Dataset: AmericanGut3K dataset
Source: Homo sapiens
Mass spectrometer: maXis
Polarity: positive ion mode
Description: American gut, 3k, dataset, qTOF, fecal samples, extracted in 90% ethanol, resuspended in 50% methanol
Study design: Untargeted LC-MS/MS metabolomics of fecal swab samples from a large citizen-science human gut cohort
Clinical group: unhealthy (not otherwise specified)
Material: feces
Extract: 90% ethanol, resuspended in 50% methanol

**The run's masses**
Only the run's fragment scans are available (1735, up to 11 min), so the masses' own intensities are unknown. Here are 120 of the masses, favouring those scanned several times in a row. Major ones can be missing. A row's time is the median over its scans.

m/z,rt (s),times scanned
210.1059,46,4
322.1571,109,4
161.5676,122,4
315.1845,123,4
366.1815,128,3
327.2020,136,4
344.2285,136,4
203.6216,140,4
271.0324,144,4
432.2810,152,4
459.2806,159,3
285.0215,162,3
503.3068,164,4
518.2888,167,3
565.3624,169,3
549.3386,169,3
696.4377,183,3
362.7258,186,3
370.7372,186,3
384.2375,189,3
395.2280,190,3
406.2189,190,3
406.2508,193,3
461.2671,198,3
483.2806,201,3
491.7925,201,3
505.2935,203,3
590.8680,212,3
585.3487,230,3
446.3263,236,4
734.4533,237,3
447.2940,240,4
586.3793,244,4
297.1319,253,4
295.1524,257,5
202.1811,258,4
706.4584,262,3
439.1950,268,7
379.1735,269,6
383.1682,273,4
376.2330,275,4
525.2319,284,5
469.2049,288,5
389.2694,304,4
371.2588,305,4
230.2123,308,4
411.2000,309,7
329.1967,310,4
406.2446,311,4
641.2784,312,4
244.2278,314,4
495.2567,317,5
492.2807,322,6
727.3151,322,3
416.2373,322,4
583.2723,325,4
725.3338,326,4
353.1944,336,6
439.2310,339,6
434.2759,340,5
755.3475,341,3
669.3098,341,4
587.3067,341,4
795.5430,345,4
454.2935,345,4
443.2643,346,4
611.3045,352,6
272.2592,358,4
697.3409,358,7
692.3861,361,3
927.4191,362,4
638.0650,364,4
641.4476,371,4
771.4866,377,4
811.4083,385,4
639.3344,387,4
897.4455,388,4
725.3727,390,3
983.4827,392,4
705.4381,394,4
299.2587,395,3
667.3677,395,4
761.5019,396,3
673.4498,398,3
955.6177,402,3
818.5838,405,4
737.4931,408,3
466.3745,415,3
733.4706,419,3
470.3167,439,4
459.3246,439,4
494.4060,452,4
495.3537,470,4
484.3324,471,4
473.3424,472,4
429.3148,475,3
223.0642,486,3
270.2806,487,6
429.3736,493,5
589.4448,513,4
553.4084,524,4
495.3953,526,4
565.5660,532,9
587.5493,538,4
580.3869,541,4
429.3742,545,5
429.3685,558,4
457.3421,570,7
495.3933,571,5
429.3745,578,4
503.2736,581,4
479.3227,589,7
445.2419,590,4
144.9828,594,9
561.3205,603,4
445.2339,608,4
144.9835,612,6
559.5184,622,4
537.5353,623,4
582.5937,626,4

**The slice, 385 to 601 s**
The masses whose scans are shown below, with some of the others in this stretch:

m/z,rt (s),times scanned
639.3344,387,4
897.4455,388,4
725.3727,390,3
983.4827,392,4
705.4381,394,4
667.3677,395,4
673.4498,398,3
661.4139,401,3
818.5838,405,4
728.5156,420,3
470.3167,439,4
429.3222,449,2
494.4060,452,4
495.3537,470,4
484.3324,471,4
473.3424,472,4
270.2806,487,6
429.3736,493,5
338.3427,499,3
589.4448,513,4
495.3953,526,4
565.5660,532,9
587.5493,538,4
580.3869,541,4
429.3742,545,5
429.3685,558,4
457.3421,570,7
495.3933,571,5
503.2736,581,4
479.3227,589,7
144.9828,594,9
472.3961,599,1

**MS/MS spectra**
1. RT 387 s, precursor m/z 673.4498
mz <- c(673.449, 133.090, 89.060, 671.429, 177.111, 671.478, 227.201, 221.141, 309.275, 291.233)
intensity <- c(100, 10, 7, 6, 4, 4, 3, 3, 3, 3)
Best ion formula, uncertain: C36H65O11+. This scan alone may not settle the call.

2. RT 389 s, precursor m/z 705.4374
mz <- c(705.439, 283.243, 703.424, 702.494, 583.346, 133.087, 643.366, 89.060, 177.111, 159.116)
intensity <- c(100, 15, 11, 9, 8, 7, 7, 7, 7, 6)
Fragments with one fitting formula: 159.116 C12H15+, 89.060 C4H9O2+. Possible markers: 89.060 (polyethylene glycol unit).

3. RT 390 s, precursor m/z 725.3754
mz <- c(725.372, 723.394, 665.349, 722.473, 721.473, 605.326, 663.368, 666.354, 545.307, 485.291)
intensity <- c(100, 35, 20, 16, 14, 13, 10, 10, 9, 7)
Best ion formula, uncertain: C35H58NaO14+. This scan alone may not settle the call.

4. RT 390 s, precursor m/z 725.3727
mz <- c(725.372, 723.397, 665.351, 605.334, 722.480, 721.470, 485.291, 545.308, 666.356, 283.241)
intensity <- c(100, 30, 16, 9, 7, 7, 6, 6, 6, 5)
Best ion formula, uncertain: C35H58NaO14+. This scan alone may not settle the call.

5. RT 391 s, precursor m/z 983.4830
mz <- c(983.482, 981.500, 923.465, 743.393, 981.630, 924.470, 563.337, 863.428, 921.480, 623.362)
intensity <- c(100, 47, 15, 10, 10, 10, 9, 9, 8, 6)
Best ion formula, uncertain: C47H76NaO20+. This scan alone may not settle the call. Estimated probability 0.81.
Fragment ions: 563.337: C26H52NaO11+ | 921.480: C46H74NaO17+ loss of CH2O3 | 923.465: C47H71O18+ | 983.482: C47H76NaO20+ precursor

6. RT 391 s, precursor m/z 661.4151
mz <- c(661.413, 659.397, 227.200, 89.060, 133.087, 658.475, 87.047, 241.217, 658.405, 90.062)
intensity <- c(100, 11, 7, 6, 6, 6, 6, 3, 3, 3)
Best ion formula, uncertain: C32H62NaO12+. Another ion of the same compound would help confirm this.

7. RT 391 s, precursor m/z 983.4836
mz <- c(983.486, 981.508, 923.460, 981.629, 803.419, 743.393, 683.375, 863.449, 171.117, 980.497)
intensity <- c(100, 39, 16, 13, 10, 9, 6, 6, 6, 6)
Best ion formula, uncertain: C47H76NaO20+. This scan alone may not settle the call. Estimated probability 0.81.
Fragment ions: 171.117: C13H15+ | 683.375: C37H56NaO10+ | 803.419: C41H64NaO14+ | 923.460: C45H72NaO18+ loss of C2H4O2 | 983.486: C47H76NaO20+ precursor

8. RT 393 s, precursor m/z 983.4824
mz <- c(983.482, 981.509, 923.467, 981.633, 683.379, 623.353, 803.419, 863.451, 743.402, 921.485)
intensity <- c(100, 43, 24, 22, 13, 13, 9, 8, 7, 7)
Best ion formula, uncertain: C47H76NaO20+. This scan alone may not settle the call. Estimated probability 0.76.
Fragment ions: 623.353: C35H52NaO8+ | 803.419: C41H64NaO14+ | 921.485: C46H74NaO17+ loss of CH2O3 | 923.467: C47H71O18+ | 983.482: C47H76NaO20+ precursor

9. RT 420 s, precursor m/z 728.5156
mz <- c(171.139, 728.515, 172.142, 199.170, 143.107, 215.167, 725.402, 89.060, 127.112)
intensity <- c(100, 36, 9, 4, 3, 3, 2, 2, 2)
C36H74NO13+; most likely C36H70O13 as [M+NH4]+. No structure assigned. Estimated probability 0.98.
Fragment ions: 171.139: C10H19O2+ | 728.515: C36H74NO13+ precursor
Possible structures for C36H70O13 [M+NH4]+ (probability): CCCCCCCC(=O)OCCOCCOCCOCCOCCOCCOCCOCCOCCOCCOC(=O)CCCCCCC 45% | CCCCCCCC(=O)OCCOCCOCCOCCOCCOCCOCCOCCOCCOCCOC(=O)C(CC)CCCC 15% | CCCCC(CC)C(=O)OCCOCCOCCOCCOCCOCCOCCOCCOCCOCCOC(=O)C(CC)CCCC 4% | other 36%

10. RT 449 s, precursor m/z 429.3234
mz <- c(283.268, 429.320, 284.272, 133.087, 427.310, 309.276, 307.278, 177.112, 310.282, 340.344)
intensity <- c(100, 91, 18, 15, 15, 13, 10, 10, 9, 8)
Best ion formula, uncertain: C24H45O6+. This scan alone may not settle the call.

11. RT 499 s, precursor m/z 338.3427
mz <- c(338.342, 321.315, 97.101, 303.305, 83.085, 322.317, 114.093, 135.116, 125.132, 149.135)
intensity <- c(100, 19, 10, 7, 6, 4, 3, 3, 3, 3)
C22H44NO+; most likely C22H43NO as [M+H]+. No structure assigned. Estimated probability 0.97. Likely class: Fatty Acyls.
Fragment ions: 83.085: C6H11+ | 97.101: C7H13+ | 125.132: C9H17+ | 135.116: C10H15+ | 303.305: C22H39+ loss of H2O + NH3 | 321.315: C22H41O+ loss of NH3 | 338.342: C22H44NO+ precursor

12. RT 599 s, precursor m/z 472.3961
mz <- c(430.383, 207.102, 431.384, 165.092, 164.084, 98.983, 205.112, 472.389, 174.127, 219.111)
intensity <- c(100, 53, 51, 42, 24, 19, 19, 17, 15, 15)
Precursor loses C2H2O to 430.383. Fragments with one fitting formula: 174.127 C12H16N+.

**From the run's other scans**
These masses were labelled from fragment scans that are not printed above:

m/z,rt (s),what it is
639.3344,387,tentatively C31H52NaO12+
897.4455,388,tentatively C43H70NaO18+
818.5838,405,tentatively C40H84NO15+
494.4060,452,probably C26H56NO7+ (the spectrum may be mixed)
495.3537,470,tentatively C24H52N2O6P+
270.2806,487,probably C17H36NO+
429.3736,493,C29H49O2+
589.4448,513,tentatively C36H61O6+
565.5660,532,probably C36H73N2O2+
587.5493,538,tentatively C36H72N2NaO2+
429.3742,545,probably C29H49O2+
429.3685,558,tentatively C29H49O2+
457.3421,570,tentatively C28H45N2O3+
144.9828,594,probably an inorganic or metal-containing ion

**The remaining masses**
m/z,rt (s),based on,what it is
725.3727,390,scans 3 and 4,tentatively C35H58NaO14+
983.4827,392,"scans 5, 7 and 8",tentatively C47H76NaO20+
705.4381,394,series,"probably an ethoxylated polymer, in a series 44.026 Da apart in neutral mass"
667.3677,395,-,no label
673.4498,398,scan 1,"tentatively C36H65O11+, in a PEG-type series, so probably a contaminant"
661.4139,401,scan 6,"tentatively C32H62NaO12+, in a PEG-type series, so probably a contaminant"
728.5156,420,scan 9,probably C36H70O13 [M+NH4]+
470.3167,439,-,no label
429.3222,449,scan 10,tentatively C24H45O6+
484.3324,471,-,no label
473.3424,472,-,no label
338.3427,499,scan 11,probably C22H43NO [M+H]+
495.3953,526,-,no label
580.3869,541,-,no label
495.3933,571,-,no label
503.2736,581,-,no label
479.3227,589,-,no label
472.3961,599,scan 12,no label